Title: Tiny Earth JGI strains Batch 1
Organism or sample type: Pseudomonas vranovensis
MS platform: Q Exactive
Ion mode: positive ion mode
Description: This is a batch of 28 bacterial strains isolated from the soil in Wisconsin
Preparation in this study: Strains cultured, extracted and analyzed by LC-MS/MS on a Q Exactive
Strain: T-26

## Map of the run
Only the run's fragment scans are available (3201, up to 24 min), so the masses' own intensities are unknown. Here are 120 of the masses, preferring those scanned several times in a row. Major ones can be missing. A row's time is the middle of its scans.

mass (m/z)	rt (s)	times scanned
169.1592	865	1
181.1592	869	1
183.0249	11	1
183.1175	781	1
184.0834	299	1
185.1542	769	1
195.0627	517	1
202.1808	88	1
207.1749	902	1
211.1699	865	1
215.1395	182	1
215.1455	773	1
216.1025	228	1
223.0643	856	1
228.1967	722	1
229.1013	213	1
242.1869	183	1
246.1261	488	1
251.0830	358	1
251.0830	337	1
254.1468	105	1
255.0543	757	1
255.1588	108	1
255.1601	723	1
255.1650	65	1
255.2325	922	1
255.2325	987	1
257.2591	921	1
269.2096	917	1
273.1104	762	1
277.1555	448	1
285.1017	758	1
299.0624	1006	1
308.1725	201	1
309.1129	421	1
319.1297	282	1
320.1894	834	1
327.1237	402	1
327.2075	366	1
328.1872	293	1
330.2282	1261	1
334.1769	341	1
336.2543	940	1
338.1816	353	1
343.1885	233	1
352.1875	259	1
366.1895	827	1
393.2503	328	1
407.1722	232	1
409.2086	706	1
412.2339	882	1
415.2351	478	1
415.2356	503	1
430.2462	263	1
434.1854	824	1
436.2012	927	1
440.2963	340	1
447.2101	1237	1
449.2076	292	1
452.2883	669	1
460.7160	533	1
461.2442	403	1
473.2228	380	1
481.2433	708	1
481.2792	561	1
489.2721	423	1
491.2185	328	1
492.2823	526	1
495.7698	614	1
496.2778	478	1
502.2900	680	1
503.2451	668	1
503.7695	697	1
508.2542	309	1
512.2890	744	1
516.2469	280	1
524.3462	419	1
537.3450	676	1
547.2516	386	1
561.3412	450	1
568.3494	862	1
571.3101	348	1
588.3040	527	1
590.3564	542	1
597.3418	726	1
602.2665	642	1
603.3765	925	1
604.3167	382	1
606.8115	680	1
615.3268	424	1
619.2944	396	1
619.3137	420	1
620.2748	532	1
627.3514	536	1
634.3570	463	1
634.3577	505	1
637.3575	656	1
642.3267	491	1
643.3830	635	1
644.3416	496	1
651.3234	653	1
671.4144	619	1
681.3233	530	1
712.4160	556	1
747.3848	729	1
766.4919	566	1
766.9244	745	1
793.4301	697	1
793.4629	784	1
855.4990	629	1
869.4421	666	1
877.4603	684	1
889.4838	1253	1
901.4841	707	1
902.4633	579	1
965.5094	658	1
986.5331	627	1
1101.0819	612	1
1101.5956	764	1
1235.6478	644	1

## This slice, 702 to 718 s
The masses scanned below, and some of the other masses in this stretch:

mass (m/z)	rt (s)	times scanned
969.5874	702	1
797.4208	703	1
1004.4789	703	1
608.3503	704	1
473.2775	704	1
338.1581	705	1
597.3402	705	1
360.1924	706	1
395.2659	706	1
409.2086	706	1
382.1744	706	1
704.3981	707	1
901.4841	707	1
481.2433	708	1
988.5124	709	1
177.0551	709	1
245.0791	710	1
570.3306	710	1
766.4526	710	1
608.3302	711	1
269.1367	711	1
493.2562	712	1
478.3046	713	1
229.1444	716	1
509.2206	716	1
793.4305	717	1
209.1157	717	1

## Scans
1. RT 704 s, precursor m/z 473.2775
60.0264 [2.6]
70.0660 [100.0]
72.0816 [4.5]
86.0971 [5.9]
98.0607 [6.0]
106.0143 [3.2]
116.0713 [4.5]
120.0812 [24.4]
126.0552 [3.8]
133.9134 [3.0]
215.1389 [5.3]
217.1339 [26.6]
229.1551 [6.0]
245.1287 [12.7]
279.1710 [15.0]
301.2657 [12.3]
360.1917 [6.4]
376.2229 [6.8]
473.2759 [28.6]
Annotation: Ion C25H37N4O5+, likely [M+H]+ of C25H36N4O5; structure open. Likely class: Polypeptides.
Peaks:
- 70.0660 C4H8N+
- 72.0816 C4H10N+
- 86.0971 C5H12N+
- 98.0607 C5H8NO+
- 116.0713 C5H10NO2+
- 120.0812 C8H10N+
- 215.1389 C10H19N2O3+
- 217.1339 C13H17N2O+
- 229.1551 C11H21N2O3+
- 245.1287 C14H17N2O2+
- 279.1710 C15H23N2O3+ (C10H14N2O2 lost)
- 301.2657 C20H33N2+ (C5H4N2O5 lost)
- 473.2759 C25H37N4O5+ precursor
Chance of each structure for C25H36N4O5 [M+H]+:
- 0.16 CC(C)CC(NC(=O)C(Cc1ccccc1)NC(=O)C1CCCN1C(=O)C1CCCN1)C(=O)O (in silico)
- 0.07 CCC(C)C(NC(=O)C(Cc1ccccc1)NC(=O)C1CCCN1C(=O)C1CCCN1)C(=O)O (in silico)
- 0.77 something else

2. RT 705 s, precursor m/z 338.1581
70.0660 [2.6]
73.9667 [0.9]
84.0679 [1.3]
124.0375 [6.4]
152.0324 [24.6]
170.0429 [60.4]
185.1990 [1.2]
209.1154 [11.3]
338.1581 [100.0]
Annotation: Ion C15H25NNaO6+, likely [M+Na]+ of C15H25NO6; structure open. Likely class: Carboxylic acids and derivatives.
Peaks:
- 70.0660 C4H8N+
- 124.0375 C4H7NNaO2+
- 152.0324 C5H7NNaO3+ (C10H18O3 lost)
- 170.0429 C5H9NNaO4+ (C10H16O2 lost)
- 209.1154 C10H18NaO3+ (C5H7NO3 lost)
- 338.1581 C15H25NNaO6+ precursor

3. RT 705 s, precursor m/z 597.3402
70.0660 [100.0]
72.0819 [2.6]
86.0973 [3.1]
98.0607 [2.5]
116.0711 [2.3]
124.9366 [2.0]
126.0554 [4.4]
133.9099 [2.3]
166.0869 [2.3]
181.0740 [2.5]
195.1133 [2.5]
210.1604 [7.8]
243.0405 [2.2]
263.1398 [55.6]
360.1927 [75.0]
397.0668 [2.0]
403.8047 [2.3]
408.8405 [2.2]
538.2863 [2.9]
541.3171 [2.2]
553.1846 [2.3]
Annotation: Ion formula probably C31H45N6O6+.
Peaks:
- 70.0660 C4H8N+
- 126.0554 C6H8NO2+
- 210.1604 C11H20N3O+
- 263.1398 C14H19N2O3+
- 360.1927 C19H26N3O4+

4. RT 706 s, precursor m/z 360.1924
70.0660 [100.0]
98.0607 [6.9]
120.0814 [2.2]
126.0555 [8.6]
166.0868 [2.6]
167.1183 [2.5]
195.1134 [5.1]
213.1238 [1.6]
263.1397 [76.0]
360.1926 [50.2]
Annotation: Composition C19H26N3O4+; not identified further. Likely class: Polypeptides. Possibly formed in the source.
Peaks:
- 70.0660 C4H8N+
- 98.0607 C5H8NO+
- 126.0555 C6H8NO2+
- 195.1134 C10H15N2O2+ (C9H11NO2 lost)
- 263.1397 C14H19N2O3+ (C5H7NO lost)
- 360.1926 C19H26N3O4+ precursor

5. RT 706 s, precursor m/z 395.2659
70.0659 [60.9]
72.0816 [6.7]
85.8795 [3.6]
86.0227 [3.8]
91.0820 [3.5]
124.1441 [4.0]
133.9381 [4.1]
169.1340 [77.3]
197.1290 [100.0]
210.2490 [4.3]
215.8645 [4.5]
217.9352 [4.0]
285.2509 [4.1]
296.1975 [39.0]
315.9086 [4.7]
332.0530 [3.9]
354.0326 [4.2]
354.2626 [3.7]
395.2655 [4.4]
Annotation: Ion C20H35N4O4+, likely [M+H]+ of C20H34N4O4; structure open. Likely class: Carboxylic acids and derivatives.
Peaks:
- 70.0659 C4H8N+
- 72.0816 C4H10N+
- 169.1340 C9H17N2O+
- 197.1290 C10H17N2O2+ (C10H18N2O2 lost)
- 296.1975 C15H26N3O3+ (C5H9NO lost)
- 395.2655 C20H35N4O4+ precursor
Chance of each structure for C20H34N4O4 [M+H]+:
- 0.14 CC(C)C(N)C(=O)N1CCCC1C(=O)NC(C(=O)N1CCCC1C=O)C(C)C
- 0.86 something else

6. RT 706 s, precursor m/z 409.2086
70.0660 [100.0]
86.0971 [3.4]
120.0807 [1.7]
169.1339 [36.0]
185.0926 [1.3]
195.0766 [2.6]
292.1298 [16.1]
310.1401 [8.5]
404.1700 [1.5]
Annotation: Ion formula probably C19H29N4O6+.
Peaks:
- 70.0660 C4H8N+
- 169.1339 C9H17N2O+
- 292.1298 C14H18N3O4+ (C5H11NO2 lost)
- 310.1401 C14H20N3O5+ (C5H9NO lost)

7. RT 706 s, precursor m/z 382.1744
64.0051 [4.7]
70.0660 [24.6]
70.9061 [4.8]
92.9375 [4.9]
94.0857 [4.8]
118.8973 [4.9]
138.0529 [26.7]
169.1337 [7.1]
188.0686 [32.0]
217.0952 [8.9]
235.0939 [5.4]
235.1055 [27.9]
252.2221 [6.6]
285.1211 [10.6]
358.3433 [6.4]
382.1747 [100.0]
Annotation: [M+Na]+ of C19H25N3O4; a weak lead is Phe-Pro-Pro, NC(Cc1ccccc1)C(=O)N1CCCC1C(=O)N1CCCC1C(=O)O or something close to it.
Peaks:
- 64.0051 C3N2+•
- 70.0660 C4H8N+
- 138.0529 C5H9NNaO2+
- 169.1337 C9H17N2O+
- 188.0686 C9H11NNaO2+ (C10H14N2O2 lost)
- 217.0952 C10H14N2NaO2+ (C9H11NO2 lost)
- 235.1055 C10H16N2NaO3+ (C9H9NO lost)
- 285.1211 C14H18N2NaO3+ (C5H7NO lost)
- 382.1747 C19H25N3NaO4+ precursor
Chance of each structure for C19H25N3O4 [M+Na]+:
- 0.41 Phe-Pro-Pro, NC(Cc1ccccc1)C(=O)N1CCCC1C(=O)N1CCCC1C(=O)O
- 0.59 something else

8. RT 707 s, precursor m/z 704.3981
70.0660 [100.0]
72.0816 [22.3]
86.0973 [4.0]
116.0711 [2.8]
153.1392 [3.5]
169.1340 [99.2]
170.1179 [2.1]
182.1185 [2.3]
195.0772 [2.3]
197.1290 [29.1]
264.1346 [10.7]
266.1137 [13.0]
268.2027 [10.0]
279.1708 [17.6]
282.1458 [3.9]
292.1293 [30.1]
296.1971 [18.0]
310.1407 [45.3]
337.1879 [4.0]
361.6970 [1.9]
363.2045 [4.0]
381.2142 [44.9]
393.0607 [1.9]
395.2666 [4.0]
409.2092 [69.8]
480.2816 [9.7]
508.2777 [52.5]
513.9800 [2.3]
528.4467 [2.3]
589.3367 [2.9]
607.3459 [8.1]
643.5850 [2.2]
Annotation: Ion formula probably C34H54N7O9+.
Peaks:
- 70.0660 C4H8N+
- 72.0816 C4H10N+
- 169.1340 C9H17N2O+
- 197.1290 C10H17N2O2+
- 264.1346 C13H18N3O3+
- 266.1137 C12H16N3O4+
- 268.2027 C14H26N3O2+
- 279.1708 C15H23N2O3+
- 296.1971 C15H26N3O3+
- 310.1407 C14H20N3O5+
- 363.2045 C18H27N4O4+
- 409.2092 C19H29N4O6+
- 508.2777 C24H38N5O7+ (C10H16N2O2 lost)
- 607.3459 C29H47N6O8+ (C5H7NO lost)

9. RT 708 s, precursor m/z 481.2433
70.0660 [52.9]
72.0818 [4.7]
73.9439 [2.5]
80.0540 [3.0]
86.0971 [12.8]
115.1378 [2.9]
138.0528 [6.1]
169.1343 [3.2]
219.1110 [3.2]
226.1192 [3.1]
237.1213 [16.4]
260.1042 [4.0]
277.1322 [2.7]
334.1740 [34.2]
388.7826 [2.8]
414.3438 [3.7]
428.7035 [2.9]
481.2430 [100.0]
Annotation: Ion C24H34N4NaO5+, likely [M+Na]+ of C24H34N4O5; structure open. Likely class: Polypeptides. Another ion of the same compound would help confirm this.
Peaks:
- 70.0660 C4H8N+
- 72.0818 C4H10N+
- 86.0971 C5H12N+
- 138.0528 C5H9NNaO2+
- 169.1343 C9H17N2O+
- 219.1110 C10H16N2NaO2+
- 226.1192 C10H16N3O3+
- 237.1213 C10H18N2NaO3+
- 260.1042 C13H14N3O3+
- 277.1322 C16H18N2NaO+
- 334.1740 C15H25N3NaO4+ (C9H9NO lost)
- 481.2430 C24H34N4NaO5+ precursor

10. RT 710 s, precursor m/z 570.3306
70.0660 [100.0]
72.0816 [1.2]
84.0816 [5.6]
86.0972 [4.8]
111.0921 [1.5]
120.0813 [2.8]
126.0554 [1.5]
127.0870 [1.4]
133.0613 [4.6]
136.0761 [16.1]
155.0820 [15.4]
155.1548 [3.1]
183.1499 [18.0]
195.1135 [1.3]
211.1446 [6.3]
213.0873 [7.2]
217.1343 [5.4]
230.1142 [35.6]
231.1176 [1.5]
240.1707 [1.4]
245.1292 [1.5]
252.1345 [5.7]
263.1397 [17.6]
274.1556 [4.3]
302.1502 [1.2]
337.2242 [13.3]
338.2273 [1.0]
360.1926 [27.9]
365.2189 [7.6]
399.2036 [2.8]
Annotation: [M+H]+ of C30H43N5O6; a weak lead is CCC(C)C(NC(=O)C1CCCN1)C(=O)N1CCCC1C(=O)NC(Cc1ccccc1)C(=O)N1CCCC1C(=O)O or something close to it. Likely class: Polypeptides.
Peaks:
- 70.0660 C4H8N+
- 84.0816 C5H10N+
- 86.0972 C5H12N+
- 133.0613 C4H9N2O3+
- 136.0761 C8H10NO+
- 155.0820 C7H11N2O2+
- 183.1499 C10H19N2O+
- 211.1446 C11H19N2O2+
- 213.0873 C9H13N2O4+
- 217.1343 C13H17N2O+
- 230.1142 C9H16N3O4+
- 252.1345 C12H18N3O3+
- 263.1397 C14H19N2O3+
- 274.1556 C15H20N3O2+
- 337.2242 C17H29N4O3+
- 360.1926 C19H26N3O4+
- 365.2189 C18H29N4O4+

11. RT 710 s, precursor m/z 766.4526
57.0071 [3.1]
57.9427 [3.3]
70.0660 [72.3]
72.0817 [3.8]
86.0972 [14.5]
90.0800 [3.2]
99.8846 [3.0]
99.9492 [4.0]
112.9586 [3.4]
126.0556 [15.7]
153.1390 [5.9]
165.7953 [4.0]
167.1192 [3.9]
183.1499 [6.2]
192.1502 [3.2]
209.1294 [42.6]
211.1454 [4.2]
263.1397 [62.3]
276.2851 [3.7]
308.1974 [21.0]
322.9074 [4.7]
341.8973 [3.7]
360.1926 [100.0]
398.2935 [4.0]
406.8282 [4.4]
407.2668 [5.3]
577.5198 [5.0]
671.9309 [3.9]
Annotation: Ion C40H60N7O8+, likely [M+H]+ of C40H59N7O8; structure open.
Peaks:
- 70.0660 C4H8N+
- 86.0972 C5H12N+
- 126.0556 C6H8NO2+
- 153.1390 C9H17N2+
- 183.1499 C10H19N2O+
- 209.1294 C11H17N2O2+
- 211.1454 C11H19N2O2+
- 263.1397 C14H19N2O3+
- 308.1974 C16H26N3O3+
- 360.1926 C19H26N3O4+
- 407.2668 C21H35N4O4+

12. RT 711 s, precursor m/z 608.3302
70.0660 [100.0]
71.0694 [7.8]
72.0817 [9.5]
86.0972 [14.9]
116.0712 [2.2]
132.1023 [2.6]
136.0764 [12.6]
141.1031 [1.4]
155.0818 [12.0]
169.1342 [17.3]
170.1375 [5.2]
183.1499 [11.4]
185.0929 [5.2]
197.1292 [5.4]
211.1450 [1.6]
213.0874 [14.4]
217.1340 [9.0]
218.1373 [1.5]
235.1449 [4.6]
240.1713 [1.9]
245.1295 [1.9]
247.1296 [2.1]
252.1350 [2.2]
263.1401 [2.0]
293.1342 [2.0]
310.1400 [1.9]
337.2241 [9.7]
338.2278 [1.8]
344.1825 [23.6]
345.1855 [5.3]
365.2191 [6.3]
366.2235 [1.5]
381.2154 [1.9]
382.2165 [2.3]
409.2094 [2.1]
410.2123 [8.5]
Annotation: Fragments with one fitting formula: 169.1342 C9H17N2O+, 155.0818 C7H11N2O2+, 136.0764 C8H10NO+.

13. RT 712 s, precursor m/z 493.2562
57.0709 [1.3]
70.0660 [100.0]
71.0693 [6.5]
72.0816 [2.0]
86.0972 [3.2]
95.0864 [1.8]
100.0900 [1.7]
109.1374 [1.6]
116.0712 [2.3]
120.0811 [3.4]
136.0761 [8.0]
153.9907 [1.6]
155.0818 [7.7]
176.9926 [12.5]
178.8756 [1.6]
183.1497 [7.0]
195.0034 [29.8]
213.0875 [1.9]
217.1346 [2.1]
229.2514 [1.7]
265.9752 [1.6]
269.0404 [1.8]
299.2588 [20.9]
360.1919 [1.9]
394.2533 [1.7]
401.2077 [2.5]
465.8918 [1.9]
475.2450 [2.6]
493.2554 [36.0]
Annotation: Fragments with one fitting formula: 155.0818 C7H11N2O2+, 136.0761 C8H10NO+.

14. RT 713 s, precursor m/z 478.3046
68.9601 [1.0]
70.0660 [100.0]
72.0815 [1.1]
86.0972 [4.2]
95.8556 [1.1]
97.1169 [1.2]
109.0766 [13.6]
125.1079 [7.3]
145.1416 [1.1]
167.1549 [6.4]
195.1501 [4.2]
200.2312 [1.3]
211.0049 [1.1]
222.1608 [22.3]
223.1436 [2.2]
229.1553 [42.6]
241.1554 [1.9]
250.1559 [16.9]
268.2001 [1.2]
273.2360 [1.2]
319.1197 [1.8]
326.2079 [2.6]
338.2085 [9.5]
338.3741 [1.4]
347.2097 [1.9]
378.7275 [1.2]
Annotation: Ion C24H40N5O5+, likely [M+H]+ of C24H39N5O5; structure open. This scan alone may not settle the call.
Peaks:
- 70.0660 C4H8N+
- 86.0972 C5H12N+
- 109.0766 C6H9N2+
- 125.1079 C7H13N2+
- 167.1549 C10H19N2+
- 195.1501 C11H19N2O+
- 222.1608 C12H20N3O+
- 229.1553 C11H21N2O3+
- 250.1559 C13H20N3O2+
- 338.2085 C17H28N3O4+ (C7H12N2O lost)

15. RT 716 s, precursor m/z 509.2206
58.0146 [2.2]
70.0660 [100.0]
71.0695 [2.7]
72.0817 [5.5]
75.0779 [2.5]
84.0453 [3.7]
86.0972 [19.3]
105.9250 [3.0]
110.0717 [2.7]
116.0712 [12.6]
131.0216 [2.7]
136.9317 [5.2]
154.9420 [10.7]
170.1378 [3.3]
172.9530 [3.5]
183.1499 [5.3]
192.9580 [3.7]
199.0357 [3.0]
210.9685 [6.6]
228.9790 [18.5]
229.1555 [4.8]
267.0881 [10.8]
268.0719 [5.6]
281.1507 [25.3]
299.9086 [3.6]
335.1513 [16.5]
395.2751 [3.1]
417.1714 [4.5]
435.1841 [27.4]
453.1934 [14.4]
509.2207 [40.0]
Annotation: Fragments with one fitting formula: 116.0712 C5H10NO2+, 86.0972 C5H12N+. Possible markers: 86.0972 (leucine or isoleucine immonium).

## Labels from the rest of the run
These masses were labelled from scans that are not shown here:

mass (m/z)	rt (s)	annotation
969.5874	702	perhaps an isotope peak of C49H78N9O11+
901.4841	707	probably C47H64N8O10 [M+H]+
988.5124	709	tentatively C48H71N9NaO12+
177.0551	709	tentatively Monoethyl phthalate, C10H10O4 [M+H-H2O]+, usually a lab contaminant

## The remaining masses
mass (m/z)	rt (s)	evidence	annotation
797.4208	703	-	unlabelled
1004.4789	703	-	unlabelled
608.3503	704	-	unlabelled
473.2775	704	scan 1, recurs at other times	probably C25H36N4O5 [M+H]+ (perhaps background, or a peak's tail)
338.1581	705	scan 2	probably C15H25NO6 [M+Na]+
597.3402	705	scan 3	tentatively C31H45N6O6+
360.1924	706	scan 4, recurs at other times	C19H26N3O4+ (perhaps background, or a peak's tail)
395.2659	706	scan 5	probably C20H34N4O4 [M+H]+
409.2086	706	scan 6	tentatively C19H29N4O6+
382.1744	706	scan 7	tentatively Phe-Pro-Pro or an isomer, C19H25N3O4 [M+Na]+
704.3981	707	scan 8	tentatively C34H54N7O9+
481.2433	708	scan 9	probably C24H34N4O5 [M+Na]+
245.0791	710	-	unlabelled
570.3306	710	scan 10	tentatively CCC(C)C(NC(=O)C1CCCN1)C(=O)N1CCCC1C(=O)NC(Cc1ccccc1)C(=O)N1CCCC1C(=O)O or an isomer, C30H43N5O6 [M+H]+
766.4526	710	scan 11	probably C40H59N7O8 [M+H]+
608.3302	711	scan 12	unlabelled
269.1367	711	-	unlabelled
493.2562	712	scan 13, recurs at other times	unlabelled (perhaps background, or a peak's tail)
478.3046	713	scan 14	probably C24H39N5O5 [M+H]+
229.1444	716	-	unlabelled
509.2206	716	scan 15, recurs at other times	unlabelled (perhaps background, or a peak's tail)
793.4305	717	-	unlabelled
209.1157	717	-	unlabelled